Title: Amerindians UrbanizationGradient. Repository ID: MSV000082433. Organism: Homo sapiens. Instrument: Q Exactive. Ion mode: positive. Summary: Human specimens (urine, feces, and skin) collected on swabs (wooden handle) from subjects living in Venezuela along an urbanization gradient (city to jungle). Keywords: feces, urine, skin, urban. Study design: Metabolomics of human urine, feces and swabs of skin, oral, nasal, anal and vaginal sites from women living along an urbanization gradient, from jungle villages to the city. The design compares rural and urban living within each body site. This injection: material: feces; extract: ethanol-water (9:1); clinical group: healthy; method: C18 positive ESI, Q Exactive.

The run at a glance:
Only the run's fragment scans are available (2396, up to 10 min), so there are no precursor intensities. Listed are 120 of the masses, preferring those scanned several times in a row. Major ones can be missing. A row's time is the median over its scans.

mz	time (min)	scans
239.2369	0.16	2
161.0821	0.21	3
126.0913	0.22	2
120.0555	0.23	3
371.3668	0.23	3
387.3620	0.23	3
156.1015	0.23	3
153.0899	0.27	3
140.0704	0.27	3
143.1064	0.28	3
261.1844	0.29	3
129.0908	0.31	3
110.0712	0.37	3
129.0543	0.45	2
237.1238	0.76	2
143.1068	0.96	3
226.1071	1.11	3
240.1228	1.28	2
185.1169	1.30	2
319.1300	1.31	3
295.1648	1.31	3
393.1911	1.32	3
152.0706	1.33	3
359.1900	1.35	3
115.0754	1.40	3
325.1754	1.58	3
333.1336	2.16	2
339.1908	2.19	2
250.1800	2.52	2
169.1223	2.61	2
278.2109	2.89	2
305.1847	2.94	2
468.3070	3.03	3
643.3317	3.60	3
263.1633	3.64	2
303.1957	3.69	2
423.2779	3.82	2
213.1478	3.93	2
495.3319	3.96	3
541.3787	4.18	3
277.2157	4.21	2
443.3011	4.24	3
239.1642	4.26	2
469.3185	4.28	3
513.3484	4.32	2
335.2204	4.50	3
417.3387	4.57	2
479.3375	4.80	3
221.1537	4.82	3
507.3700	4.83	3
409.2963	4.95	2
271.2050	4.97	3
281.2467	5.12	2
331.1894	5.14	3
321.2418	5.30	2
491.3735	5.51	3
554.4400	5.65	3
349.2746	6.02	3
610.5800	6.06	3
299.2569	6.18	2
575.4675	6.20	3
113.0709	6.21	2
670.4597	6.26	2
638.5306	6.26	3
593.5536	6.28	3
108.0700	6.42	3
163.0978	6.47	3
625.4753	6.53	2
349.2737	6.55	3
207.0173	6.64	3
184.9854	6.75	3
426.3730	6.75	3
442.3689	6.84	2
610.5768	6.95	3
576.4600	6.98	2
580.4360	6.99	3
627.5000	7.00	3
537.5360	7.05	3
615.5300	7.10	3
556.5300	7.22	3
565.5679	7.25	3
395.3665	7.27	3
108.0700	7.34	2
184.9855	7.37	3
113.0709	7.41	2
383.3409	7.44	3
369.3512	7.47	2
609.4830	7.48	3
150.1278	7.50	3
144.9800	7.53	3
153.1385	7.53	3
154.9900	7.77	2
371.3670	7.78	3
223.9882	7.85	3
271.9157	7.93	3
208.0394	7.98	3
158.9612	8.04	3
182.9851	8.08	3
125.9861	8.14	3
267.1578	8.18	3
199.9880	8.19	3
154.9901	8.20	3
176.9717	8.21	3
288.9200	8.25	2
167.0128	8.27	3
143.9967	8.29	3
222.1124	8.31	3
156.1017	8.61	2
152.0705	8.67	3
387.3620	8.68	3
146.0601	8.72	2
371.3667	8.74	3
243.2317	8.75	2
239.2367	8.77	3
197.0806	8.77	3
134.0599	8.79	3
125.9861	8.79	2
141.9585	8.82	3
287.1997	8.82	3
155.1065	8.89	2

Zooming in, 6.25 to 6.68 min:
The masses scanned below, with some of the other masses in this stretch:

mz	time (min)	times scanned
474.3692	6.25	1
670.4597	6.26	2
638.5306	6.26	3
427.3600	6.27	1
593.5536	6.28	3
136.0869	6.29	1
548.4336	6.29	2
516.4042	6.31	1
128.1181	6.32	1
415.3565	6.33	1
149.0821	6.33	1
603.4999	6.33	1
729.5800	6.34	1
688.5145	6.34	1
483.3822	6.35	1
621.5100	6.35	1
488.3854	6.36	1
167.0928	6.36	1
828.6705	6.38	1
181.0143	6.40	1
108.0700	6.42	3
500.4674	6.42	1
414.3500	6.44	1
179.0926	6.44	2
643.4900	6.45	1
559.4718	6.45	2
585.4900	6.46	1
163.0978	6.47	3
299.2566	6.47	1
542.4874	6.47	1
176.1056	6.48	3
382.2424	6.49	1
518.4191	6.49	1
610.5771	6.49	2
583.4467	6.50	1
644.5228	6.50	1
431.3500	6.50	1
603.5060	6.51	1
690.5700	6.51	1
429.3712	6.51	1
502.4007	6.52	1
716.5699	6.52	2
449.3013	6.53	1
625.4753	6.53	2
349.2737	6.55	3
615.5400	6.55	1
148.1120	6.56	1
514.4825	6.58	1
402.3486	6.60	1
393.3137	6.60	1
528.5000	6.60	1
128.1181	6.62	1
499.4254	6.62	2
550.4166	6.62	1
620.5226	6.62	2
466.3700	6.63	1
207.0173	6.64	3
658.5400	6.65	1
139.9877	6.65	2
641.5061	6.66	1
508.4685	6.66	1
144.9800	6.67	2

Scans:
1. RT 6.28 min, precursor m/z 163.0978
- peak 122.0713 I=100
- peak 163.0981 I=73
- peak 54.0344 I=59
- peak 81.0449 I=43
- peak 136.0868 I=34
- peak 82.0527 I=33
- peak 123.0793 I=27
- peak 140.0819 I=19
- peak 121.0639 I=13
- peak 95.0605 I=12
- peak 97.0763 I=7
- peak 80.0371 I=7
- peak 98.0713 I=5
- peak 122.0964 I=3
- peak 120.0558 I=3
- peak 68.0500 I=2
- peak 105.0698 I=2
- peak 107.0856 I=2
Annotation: Composition C8H11N4+; not identified further. Confidence 1.00.
Peak assignments:
- 163.0981 C8H11N4+ (precursor)
- 136.0868 C7H10N3+ loss of HCN
- 123.0793 C6H9N3+•
- 122.0713 C6H8N3+ loss of C2H3N
- 121.0639 C6H7N3+•
- 98.0713 C4H8N3+ loss of C4H3N
- 97.0763 C5H9N2+ loss of C3H2N2
- 95.0605 C5H7N2+ loss of C3H4N2
- 81.0449 C4H5N2+ loss of C4H6N2
- 54.0344 C3H4N+

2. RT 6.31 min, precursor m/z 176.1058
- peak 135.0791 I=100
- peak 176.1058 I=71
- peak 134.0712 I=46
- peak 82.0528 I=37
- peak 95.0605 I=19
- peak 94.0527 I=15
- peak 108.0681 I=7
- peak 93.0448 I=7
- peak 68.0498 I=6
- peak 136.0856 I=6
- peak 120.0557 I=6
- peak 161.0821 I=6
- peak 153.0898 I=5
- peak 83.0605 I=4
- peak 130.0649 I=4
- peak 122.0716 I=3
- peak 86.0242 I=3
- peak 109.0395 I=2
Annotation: Tentative composition C9H15NNaO+. Another ion of the same compound would help confirm this. Confidence 0.81.
Peak assignments:
- 176.1058 C9H15NNaO+ (precursor)
- 135.0791 C7H12NaO+ loss of C2H3N
- 68.0498 C4H6N+

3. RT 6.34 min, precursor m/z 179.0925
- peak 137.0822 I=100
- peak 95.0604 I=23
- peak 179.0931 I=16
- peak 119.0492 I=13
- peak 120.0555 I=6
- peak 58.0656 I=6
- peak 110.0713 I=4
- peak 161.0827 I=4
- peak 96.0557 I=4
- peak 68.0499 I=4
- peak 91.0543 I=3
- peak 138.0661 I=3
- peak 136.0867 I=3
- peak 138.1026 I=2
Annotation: Composition C8H11N4O+; not identified further. Confidence 0.99.
Peak assignments:
- 179.0931 C8H11N4O+ (precursor)
- 137.0822 C6H9N4+ loss of C2H2O
- 110.0713 C5H8N3+ loss of C3H3NO
- 95.0604 C5H7N2+ loss of C3H4N2O
- 58.0656 C3H8N+

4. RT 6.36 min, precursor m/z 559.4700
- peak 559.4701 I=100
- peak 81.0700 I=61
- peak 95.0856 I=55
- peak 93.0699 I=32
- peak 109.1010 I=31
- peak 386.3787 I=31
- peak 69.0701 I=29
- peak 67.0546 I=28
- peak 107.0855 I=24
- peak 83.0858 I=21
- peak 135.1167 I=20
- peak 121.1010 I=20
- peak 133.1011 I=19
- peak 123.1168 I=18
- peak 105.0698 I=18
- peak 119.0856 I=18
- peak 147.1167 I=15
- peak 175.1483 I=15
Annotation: Tentative composition C36H63O4+. Confidence 0.82.
Peak assignments:
- 559.4701 C36H63O4+ (precursor)
- 175.1483 C13H19+
- 147.1167 C11H15+
- 135.1167 C10H15+
- 133.1011 C10H13+
- 123.1168 C9H15+
- 119.0856 C9H11+
- 109.1010 C8H13+
- 107.0855 C8H11+
- 105.0698 C8H9+
- 95.0856 C7H11+
- 93.0699 C7H9+
- 83.0858 C6H11+
- 81.0700 C6H9+
- 69.0701 C5H9+
- 67.0546 C5H7+

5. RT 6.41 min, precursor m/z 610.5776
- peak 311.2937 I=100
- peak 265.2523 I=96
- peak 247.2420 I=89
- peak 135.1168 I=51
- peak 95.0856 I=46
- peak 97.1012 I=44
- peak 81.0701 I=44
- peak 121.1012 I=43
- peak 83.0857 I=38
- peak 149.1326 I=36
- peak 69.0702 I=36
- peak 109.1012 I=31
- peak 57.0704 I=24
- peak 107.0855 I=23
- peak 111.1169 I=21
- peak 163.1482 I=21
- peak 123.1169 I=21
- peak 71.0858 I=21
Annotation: [M+NH4]+ of C38H72O4; a weak lead is 2-[(Z)-octadec-9-enoyl]oxyethyl octadecanoate, CCCCCCCCC=CCCCCCCCC(=O)OCCOC(=O)CCCCCCCCCCCCCCCCC or something close to it. Confidence 0.52.
Peak assignments:
- 311.2937 C20H39O2+
- 265.2523 C18H33O+
- 247.2420 C18H31+
- 163.1482 C12H19+
- 149.1326 C11H17+
- 135.1168 C10H15+
- 123.1169 C9H15+
- 111.1169 C8H15+
- 109.1012 C8H13+
- 107.0855 C8H11+
- 97.1012 C7H13+
- 95.0856 C7H11+
- 83.0857 C6H11+
- 81.0701 C6H9+
- 71.0858 C5H11+
- 69.0702 C5H9+
- 57.0704 C4H9+

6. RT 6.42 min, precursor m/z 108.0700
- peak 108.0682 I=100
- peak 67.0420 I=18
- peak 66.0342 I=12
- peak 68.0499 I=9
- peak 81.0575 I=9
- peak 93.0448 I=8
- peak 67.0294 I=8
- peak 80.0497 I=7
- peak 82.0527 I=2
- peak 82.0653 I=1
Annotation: Small ions: 80.0497 C5H6N+, 68.0499 C4H6N+, 67.0294 C3H3N2+, 66.0342 C4H4N+.

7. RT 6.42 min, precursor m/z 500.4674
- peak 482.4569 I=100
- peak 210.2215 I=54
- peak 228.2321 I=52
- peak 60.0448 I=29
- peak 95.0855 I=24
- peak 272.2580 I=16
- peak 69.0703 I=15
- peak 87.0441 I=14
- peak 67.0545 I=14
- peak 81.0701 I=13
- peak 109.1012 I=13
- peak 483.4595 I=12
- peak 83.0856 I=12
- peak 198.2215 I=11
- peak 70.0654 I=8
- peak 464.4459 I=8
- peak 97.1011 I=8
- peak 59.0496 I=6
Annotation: Probably Cer 30:0;O3, C30H61NO4, as [M+H]+. Confidence 0.75.
Peak assignments:
- 482.4569 C30H60NO3+ loss of H2O
- 464.4459 C30H58NO2+ loss of 2 H2O
- 272.2580 C16H34NO2+
- 228.2321 C14H30NO+
- 210.2215 C14H28N+
- 198.2215 C13H28N+
- 109.1012 C8H13+
- 97.1011 C7H13+
- 95.0855 C7H11+
- 87.0441 C4H7O2+
- 83.0856 C6H11+
- 81.0701 C6H9+
- 70.0654 C4H8N+
- 69.0703 C5H9+
- 67.0545 C5H7+
- 60.0448 C2H6NO+
- 59.0496 C3H7O+

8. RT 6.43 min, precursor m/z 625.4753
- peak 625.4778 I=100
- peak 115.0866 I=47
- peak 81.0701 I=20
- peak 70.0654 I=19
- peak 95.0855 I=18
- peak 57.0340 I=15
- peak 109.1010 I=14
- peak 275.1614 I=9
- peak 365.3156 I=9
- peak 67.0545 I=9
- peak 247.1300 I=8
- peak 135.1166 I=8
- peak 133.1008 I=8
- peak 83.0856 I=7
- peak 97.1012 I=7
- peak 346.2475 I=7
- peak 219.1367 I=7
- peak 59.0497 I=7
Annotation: Tentative formulas, best first: C35H65N2O7+, score 0.08. Small ions: 135.1166 C10H15+, 133.1008 C10H13+, 115.0866 C5H11N2O+, 109.1010 C8H13+, 97.1012 C7H13+, 95.0855 C7H11+, 83.0856 C6H11+, 81.0701 C6H9+, 70.0654 C4H8N+, 67.0545 C5H7+, 59.0497 C3H7O+, 57.0340 C3H5O+. Possible markers: 70.0654 (proline immonium).

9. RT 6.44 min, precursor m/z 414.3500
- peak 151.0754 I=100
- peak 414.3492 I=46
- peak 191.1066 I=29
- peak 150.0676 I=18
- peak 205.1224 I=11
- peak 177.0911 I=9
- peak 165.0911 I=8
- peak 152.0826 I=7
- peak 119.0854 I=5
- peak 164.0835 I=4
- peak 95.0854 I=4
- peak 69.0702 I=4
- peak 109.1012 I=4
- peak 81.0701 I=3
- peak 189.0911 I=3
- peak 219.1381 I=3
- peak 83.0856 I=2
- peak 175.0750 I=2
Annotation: Tentative formulas, best first: C24H49NO2P+, score 0.08.

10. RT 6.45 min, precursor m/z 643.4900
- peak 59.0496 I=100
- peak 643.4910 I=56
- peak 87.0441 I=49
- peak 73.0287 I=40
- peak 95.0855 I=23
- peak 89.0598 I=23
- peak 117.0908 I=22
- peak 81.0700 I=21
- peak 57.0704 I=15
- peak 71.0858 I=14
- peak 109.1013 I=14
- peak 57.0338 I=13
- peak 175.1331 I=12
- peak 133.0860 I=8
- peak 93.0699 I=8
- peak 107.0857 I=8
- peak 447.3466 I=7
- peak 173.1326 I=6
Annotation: Ion C38H68NaO6+, likely [M+Na]+ of C38H68O6; structure open. Another ion of the same compound would help confirm this. Confidence 0.70.
Peak assignments:
- 643.4910 C38H68NaO6+ (precursor)
- 175.1331 C9H19O3+
- 173.1326 C13H17+
- 117.0908 C6H13O2+
- 109.1013 C8H13+
- 107.0857 C8H11+
- 95.0855 C7H11+
- 93.0699 C7H9+
- 87.0441 C4H7O2+
- 81.0700 C6H9+
- 73.0287 C3H5O2+
- 71.0858 C5H11+
- 59.0496 C3H7O+
- 57.0704 C4H9+
- 57.0338 C3H5O+

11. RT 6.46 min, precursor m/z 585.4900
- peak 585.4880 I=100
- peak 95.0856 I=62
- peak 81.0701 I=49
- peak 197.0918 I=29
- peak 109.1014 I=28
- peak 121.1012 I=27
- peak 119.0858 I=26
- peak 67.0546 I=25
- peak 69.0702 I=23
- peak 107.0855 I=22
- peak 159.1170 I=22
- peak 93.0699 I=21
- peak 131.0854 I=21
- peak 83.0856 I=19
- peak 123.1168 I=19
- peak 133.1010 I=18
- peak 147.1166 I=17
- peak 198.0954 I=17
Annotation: Composition C38H65O4+; not identified further. Confidence 0.96.
Peak assignments:
- 585.4880 C38H65O4+ (precursor)
- 159.1170 C12H15+
- 147.1166 C11H15+
- 133.1010 C10H13+
- 131.0854 C10H11+
- 123.1168 C9H15+
- 119.0858 C9H11+
- 109.1014 C8H13+
- 107.0855 C8H11+
- 95.0856 C7H11+
- 93.0699 C7H9+
- 83.0856 C6H11+
- 81.0701 C6H9+
- 69.0702 C5H9+
- 67.0546 C5H7+

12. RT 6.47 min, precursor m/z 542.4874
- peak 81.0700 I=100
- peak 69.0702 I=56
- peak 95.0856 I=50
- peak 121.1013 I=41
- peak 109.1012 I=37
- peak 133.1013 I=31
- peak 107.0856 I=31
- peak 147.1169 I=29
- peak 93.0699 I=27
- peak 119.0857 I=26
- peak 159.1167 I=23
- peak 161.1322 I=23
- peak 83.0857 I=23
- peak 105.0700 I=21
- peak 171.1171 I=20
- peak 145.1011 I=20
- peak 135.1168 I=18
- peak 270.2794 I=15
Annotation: Tentative composition C34H65NNaO2+. Another ion of the same compound would help confirm this. Confidence 0.81.
Peak assignments:
- 270.2794 C17H36NO+
- 171.1171 C13H15+
- 161.1322 C12H17+
- 159.1167 C12H15+
- 147.1169 C11H15+
- 145.1011 C11H13+
- 135.1168 C10H15+
- 133.1013 C10H13+
- 119.0857 C9H11+
- 109.1012 C8H13+
- 107.0856 C8H11+
- 105.0700 C8H9+
- 95.0856 C7H11+
- 93.0699 C7H9+
- 83.0857 C6H11+
- 81.0700 C6H9+
- 69.0702 C5H9+

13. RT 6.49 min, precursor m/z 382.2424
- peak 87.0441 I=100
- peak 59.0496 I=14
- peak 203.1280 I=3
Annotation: Ion C17H36NO8+, likely [M+NH4]+ of C17H32O8; structure open. This scan alone may not settle the call. Confidence 0.88.
Peak assignments:
- 87.0441 C4H7O2+
- 59.0496 C3H7O+

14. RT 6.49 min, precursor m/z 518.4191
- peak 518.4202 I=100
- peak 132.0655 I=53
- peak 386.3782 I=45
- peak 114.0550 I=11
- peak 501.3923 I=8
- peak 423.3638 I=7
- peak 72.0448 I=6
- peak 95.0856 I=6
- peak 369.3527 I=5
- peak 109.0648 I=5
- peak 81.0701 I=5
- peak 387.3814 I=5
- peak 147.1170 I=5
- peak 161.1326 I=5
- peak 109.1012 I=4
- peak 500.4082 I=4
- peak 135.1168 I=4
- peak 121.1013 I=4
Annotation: Composition C32H56NO4+; not identified further. Confidence 0.93.
Peak assignments:
- 518.4202 C32H56NO4+ (precursor)
- 501.3923 C32H53O4+ loss of NH3
- 500.4082 C32H54NO3+ loss of H2O
- 423.3638 C30H47O+
- 386.3782 C27H48N+
- 369.3527 C27H45+
- 161.1326 C12H17+
- 147.1170 C11H15+
- 135.1168 C10H15+
- 132.0655 C5H10NO3+
- 114.0550 C5H8NO2+
- 109.1012 C8H13+
- 109.0648 C7H9O+
- 95.0856 C7H11+
- 81.0701 C6H9+
- 72.0448 C3H6NO+

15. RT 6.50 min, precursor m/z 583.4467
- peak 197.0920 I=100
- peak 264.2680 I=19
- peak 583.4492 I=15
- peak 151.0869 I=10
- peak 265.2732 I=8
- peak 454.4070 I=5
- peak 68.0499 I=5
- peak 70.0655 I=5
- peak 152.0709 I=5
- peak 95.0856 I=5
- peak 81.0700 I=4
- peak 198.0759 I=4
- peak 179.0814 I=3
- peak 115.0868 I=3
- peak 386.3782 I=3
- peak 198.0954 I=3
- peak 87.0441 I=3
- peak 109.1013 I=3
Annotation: Tentative formulas, best first: C36H59N2O4+, score 0.18. Small ions: 70.0655 C4H8N+, 68.0499 C4H6N+.

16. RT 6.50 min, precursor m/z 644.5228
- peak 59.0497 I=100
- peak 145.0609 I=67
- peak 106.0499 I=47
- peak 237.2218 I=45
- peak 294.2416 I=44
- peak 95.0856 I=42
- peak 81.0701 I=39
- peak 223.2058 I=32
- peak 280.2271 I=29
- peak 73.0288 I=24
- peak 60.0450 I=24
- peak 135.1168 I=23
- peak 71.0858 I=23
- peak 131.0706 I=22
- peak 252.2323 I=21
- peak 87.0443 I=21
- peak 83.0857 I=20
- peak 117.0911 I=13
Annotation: [M+NH4]+ of C35H66N2O7; a weak lead is CCCCCCCCCCC(=O)OC(CCCCCCCCCC)CCCCCCCC(=O)NCC(=O)NC(CO)C(=O)O or something close to it. Confidence 0.52. Likely class: Carboxylic acids and derivatives.
Peak assignments:
- 294.2416 C18H32NO2+
- 280.2271 C17H30NO2+
- 252.2323 C16H30NO+
- 237.2218 C16H29O+
- 223.2058 C15H27O+
- 145.0609 C5H9N2O3+
- 135.1168 C10H15+
- 131.0706 C6H11O3+
- 117.0911 C6H13O2+
- 106.0499 C3H8NO3+
- 95.0856 C7H11+
- 87.0443 C4H7O2+
- 83.0857 C6H11+
- 81.0701 C6H9+
- 73.0288 C3H5O2+
- 71.0858 C5H11+
- 60.0450 C2H6NO+
- 59.0497 C3H7O+

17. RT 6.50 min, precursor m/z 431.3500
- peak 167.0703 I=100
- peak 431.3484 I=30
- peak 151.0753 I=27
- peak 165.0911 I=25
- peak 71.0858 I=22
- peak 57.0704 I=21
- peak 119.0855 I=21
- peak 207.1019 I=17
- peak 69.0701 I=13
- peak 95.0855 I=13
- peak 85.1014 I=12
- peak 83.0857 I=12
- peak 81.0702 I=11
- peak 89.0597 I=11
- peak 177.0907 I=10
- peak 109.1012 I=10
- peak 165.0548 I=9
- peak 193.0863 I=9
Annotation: Ion C28H47O3+, likely [M+H]+ of C28H46O3; structure open. Confidence 0.74.
Structure candidates for C28H46O3 [M+H]+, most likely first:
- CC(=CCC1=C(O)C(C)=C(C)C(=O)C1=O)CCCC(C)CCCC(C)CCCC(C)C: 0.25
- CC1=C(C)C2=C(CCC(C)(CCCC(C)CCCC(C)CCCC(C)C)O2)C(=O)C1=O: 0.19
- 2-hexadecyl-2,7,8-trimethyl-3,4-dihydrochromene-5,6-dione, CCCCCCCCCCCCCCCCC1(C)CCC2=C(O1)C(C)=C(C)C(=O)C2=O: 0.03
- something else: 0.53
Peak assignments:
- 431.3484 C28H47O3+ (precursor)
- 207.1019 C12H15O3+
- 193.0863 C11H13O3+
- 177.0907 C11H13O2+
- 167.0703 C9H11O3+
- 165.0911 C10H13O2+
- 165.0548 C9H9O3+
- 151.0753 C9H11O2+
- 119.0855 C9H11+
- 109.1012 C8H13+
- 95.0855 C7H11+
- 85.1014 C6H13+
- 83.0857 C6H11+
- 81.0702 C6H9+
- 71.0858 C5H11+
- 69.0701 C5H9+
- 57.0704 C4H9+

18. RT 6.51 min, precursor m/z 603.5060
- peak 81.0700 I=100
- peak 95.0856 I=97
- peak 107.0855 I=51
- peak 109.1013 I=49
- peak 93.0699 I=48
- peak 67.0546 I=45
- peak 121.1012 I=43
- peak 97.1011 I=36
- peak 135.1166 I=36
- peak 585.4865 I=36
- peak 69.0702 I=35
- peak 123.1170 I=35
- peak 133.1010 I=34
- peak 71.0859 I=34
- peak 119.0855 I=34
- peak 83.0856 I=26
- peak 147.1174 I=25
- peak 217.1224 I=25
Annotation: Small ions: 147.1174 C11H15+, 135.1166 C10H15+, 133.1010 C10H13+, 123.1170 C9H15+, 119.0855 C9H11+, 109.1013 C8H13+, 107.0855 C8H11+, 97.1011 C7H13+, 95.0856 C7H11+, 93.0699 C7H9+, 83.0856 C6H11+, 81.0700 C6H9+, 71.0859 C5H11+, 69.0702 C5H9+, 67.0546 C5H7+.

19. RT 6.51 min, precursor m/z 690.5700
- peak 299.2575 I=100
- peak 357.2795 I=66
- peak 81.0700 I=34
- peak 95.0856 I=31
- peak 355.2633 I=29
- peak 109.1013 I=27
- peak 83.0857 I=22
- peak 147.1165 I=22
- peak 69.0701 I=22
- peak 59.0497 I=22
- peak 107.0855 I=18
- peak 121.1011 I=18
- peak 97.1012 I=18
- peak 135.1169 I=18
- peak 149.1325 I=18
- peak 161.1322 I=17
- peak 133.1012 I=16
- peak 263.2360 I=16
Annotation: Ion C42H76NO6+, likely [M+NH4]+ of C42H72O6; structure open. Confidence 0.74.
Peak assignments:
- 357.2795 C24H37O2+
- 355.2633 C24H35O2+
- 299.2575 C18H35O3+
- 263.2360 C18H31O+
- 161.1322 C12H17+
- 149.1325 C11H17+
- 147.1165 C11H15+
- 135.1169 C10H15+
- 133.1012 C10H13+
- 109.1013 C8H13+
- 107.0855 C8H11+
- 97.1012 C7H13+
- 95.0856 C7H11+
- 83.0857 C6H11+
- 81.0700 C6H9+
- 69.0701 C5H9+
- 59.0497 C3H7O+

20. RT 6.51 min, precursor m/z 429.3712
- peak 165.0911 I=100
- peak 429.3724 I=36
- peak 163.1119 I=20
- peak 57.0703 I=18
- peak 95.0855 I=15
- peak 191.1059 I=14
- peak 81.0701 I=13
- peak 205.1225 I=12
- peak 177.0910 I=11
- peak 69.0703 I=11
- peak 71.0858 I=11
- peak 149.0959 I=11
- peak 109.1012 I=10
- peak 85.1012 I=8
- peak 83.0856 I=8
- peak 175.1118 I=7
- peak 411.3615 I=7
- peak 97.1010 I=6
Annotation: Composition C29H49O2+; not identified further. Confidence 0.99.
Structure candidates, most likely first:
- Cc1c(C)c2c(c(C)c1O)C=CC(C)(CCCC(C)CCCC(C)CCCC(C)C)O2 as [M+H]+: 0.12
- Tocopherylquinone, CC1=C(C)C(=O)C(CCC(C)(O)CCCC(C)CCCC(C)CCCC(C)C)=C(C)C1=O as [M+H-H2O]+: 0.09
- Cc1c(C)c2c(c(C)c1O)CCC(C)(CCCC(C)CCCC(C)CCCC(C)(C)O)O2 as [M+H-H2O]+: 0.04
- 13-hydroxy-alpha-tocopherol, Cc1c(C)c2c(c(C)c1O)CCC(C)(CCCC(C)CCCC(C)CCCC(C)CO)O2 as [M+H-H2O]+: 0.03
- something else: 0.72
Peak assignments:
- 429.3724 C29H49O2+ (precursor)
- 411.3615 C29H47O+ loss of H2O
- 205.1225 C13H17O2+
- 191.1059 C12H15O2+
- 177.0910 C11H13O2+
- 175.1118 C12H15O+
- 165.0911 C10H13O2+
- 163.1119 C11H15O+
- 149.0959 C10H13O+
- 109.1012 C8H13+
- 97.1010 C7H13+
- 95.0855 C7H11+
- 85.1012 C6H13+
- 83.0856 C6H11+
- 81.0701 C6H9+
- 71.0858 C5H11+
- 69.0703 C5H9+
- 57.0703 C4H9+

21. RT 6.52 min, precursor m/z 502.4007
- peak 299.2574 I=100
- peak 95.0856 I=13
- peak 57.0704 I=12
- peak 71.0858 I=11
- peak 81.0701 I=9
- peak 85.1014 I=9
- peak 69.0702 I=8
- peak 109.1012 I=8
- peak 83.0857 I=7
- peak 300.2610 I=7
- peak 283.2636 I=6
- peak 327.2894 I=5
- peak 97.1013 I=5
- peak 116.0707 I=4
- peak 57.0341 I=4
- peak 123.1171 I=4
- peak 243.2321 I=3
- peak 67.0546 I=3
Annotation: Tentative formulas, best first: C28H57NO4P+, score 0.22; C30H52N3O3+, score 0.16. Small ions: 109.1012 C8H13+, 95.0856 C7H11+, 85.1014 C6H13+, 83.0857 C6H11+, 81.0701 C6H9+, 71.0858 C5H11+, 69.0702 C5H9+, 57.0704 C4H9+.

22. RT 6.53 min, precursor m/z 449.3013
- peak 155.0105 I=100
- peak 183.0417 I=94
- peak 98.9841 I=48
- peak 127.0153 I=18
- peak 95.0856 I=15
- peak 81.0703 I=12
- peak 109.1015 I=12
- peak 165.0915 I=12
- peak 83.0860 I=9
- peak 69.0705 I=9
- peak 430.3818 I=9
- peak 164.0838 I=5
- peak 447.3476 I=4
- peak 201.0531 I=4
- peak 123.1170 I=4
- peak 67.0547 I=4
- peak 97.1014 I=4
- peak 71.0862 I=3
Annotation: Tentatively the lipid LPA O-20:2 (C23H45O6P, [M+H]+). Confidence 0.65.
Peak assignments:
- 183.0417 C5H12O5P+
- 165.0915 C10H13O2+
- 155.0105 C3H8O5P+
- 127.0153 C2H8O4P+
- 109.1015 C8H13+
- 98.9841 H4O4P+
- 95.0856 C7H11+
- 83.0860 C6H11+
- 81.0703 C6H9+
- 69.0705 C5H9+

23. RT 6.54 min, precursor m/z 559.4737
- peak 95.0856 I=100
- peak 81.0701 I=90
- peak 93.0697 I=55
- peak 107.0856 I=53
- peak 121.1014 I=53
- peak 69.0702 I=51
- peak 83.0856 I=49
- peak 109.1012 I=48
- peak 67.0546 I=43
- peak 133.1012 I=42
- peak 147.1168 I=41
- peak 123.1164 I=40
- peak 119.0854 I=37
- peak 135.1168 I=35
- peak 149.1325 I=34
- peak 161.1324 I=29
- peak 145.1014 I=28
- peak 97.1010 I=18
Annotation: Tentative formulas, best first: C36H63O4+, score 0.51. Under C36H63O4+: assigned product ions: 161.1324 C12H17+, 149.1325 C11H17+, 147.1168 C11H15+, 145.1014 C11H13+, 135.1168 C10H15+, 133.1012 C10H13+, 123.1164 C9H15+, 119.0854 C9H11+, 109.1012 C8H13+, 107.0856 C8H11+, 97.1010 C7H13+, 95.0856 C7H11+, 93.0697 C7H9+, 83.0856 C6H11+, 81.0701 C6H9+, 69.0702 C5H9+, 67.0546 C5H7+.

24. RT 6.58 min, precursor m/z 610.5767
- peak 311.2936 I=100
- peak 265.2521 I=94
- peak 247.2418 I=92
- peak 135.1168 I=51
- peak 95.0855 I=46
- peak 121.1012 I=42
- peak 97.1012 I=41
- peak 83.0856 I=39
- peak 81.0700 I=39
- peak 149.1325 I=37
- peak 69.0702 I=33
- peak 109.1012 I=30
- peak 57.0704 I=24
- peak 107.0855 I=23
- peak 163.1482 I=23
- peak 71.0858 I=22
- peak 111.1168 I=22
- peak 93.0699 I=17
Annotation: [M+NH4]+ of C38H72O4; a weak lead is 2-[(Z)-octadec-9-enoyl]oxyethyl octadecanoate, CCCCCCCCC=CCCCCCCCC(=O)OCCOC(=O)CCCCCCCCCCCCCCCCC or something close to it. Confidence 0.52.
Peak assignments:
- 311.2936 C20H39O2+
- 265.2521 C18H33O+
- 247.2418 C18H31+
- 163.1482 C12H19+
- 149.1325 C11H17+
- 135.1168 C10H15+
- 111.1168 C8H15+
- 109.1012 C8H13+
- 107.0855 C8H11+
- 97.1012 C7H13+
- 95.0855 C7H11+
- 93.0699 C7H9+
- 83.0856 C6H11+
- 81.0700 C6H9+
- 71.0858 C5H11+
- 69.0702 C5H9+
- 57.0704 C4H9+

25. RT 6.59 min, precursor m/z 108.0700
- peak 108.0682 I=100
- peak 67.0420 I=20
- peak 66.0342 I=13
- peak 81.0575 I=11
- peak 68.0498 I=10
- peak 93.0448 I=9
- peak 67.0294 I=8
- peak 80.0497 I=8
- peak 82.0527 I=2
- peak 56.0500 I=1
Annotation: Small ions: 80.0497 C5H6N+, 68.0498 C4H6N+, 67.0294 C3H3N2+, 66.0342 C4H4N+.

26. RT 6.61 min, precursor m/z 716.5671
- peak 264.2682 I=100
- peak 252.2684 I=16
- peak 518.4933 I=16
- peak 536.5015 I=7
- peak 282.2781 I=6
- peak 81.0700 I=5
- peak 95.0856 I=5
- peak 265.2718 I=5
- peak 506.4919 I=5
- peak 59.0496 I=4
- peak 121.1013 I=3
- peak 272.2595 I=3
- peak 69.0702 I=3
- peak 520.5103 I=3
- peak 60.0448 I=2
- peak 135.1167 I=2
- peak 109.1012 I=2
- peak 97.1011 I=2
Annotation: Probably HexCer 34:1;O3, C40H77NO9, as [M+H]+. Confidence 0.73.
Peak assignments:
- 536.5015 C34H66NO3+
- 518.4933 C34H64NO2+
- 506.4919 C33H64NO2+
- 282.2781 C18H36NO+
- 264.2682 C18H34N+
- 252.2684 C17H34N+
- 95.0856 C7H11+
- 81.0700 C6H9+

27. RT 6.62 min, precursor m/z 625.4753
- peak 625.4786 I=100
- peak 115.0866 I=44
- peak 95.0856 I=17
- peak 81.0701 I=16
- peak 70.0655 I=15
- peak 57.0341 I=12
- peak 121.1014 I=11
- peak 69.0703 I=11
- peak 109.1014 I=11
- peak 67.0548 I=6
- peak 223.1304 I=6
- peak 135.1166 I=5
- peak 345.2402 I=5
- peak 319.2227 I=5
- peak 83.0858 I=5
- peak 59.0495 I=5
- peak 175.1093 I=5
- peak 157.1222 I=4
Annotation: Tentative formulas, best first: C35H65N2O7+, score 0.09. Small ions: 135.1166 C10H15+, 115.0866 C5H11N2O+, 109.1014 C8H13+, 95.0856 C7H11+, 83.0858 C6H11+, 81.0701 C6H9+, 70.0655 C4H8N+, 69.0703 C5H9+, 67.0548 C5H7+, 59.0495 C3H7O+, 57.0341 C3H5O+. Possible markers: 70.0655 (proline immonium).

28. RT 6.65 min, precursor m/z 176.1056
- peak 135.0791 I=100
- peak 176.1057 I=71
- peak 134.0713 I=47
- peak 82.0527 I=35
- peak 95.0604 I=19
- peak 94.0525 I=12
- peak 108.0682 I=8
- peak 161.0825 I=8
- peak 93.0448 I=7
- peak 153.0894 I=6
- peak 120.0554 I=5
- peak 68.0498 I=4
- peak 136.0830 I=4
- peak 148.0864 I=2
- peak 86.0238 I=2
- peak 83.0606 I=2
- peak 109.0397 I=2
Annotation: Tentative composition C9H15NNaO+. Another ion of the same compound would help confirm this. Confidence 0.80.
Peak assignments:
- 176.1057 C9H15NNaO+ (precursor)
- 135.0791 C7H12NaO+ loss of C2H3N
- 68.0498 C4H6N+

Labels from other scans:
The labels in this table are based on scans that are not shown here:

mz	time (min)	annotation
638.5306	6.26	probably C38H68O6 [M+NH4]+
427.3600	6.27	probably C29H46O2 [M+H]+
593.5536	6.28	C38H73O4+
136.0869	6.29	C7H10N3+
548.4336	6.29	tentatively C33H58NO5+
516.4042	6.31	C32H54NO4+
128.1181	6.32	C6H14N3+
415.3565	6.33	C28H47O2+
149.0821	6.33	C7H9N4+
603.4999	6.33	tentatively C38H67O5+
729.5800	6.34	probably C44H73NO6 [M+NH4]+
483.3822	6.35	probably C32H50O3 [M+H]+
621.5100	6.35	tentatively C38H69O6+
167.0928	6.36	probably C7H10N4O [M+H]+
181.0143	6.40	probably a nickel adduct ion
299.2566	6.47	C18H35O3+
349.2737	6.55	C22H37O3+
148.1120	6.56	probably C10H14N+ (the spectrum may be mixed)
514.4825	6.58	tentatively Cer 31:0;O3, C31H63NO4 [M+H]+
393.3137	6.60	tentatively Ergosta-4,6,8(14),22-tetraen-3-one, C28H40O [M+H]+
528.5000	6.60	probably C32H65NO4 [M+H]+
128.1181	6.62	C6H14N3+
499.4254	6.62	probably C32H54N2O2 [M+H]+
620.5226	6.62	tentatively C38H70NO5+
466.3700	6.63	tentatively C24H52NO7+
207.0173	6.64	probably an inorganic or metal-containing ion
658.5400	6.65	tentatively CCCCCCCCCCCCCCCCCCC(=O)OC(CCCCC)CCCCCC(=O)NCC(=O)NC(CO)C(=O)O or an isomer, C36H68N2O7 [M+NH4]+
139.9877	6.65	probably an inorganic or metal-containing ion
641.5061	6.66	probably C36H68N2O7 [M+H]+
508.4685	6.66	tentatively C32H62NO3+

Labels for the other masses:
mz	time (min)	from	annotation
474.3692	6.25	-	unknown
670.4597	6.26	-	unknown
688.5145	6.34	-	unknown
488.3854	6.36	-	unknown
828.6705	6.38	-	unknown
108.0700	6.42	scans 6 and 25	unknown
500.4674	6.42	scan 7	likely Cer 30:0;O3, C30H61NO4 [M+H]+
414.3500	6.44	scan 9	unknown
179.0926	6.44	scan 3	C8H11N4O+
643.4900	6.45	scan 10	probably C38H68O6 [M+Na]+
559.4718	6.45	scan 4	tentatively C36H63O4+
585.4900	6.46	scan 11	C38H65O4+
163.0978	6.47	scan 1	C8H11N4+
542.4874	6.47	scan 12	tentatively C34H65NNaO2+
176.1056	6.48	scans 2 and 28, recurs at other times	tentatively C9H15NNaO+ (perhaps background, or a peak's tail)
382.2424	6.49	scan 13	probably C17H32O8 [M+NH4]+
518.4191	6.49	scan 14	C32H56NO4+
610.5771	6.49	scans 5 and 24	tentatively 2-[(Z)-octadec-9-enoyl]oxyethyl octadecanoate or an isomer, C38H72O4 [M+NH4]+, usually a lab contaminant
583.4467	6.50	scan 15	unknown
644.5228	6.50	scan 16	tentatively CCCCCCCCCCC(=O)OC(CCCCCCCCCC)CCCCCCCC(=O)NCC(=O)NC(CO)C(=O)O or an isomer, C35H66N2O7 [M+NH4]+
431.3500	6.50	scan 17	probably C28H46O3 [M+H]+
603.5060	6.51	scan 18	unknown
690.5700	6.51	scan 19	probably C42H72O6 [M+NH4]+
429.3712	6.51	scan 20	C29H49O2+
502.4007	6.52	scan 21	unknown
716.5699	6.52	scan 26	likely HexCer 34:1;O3, C40H77NO9 [M+H]+
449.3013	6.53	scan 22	tentatively LPA O-20:2, C23H45O6P [M+H]+
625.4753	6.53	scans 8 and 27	unknown
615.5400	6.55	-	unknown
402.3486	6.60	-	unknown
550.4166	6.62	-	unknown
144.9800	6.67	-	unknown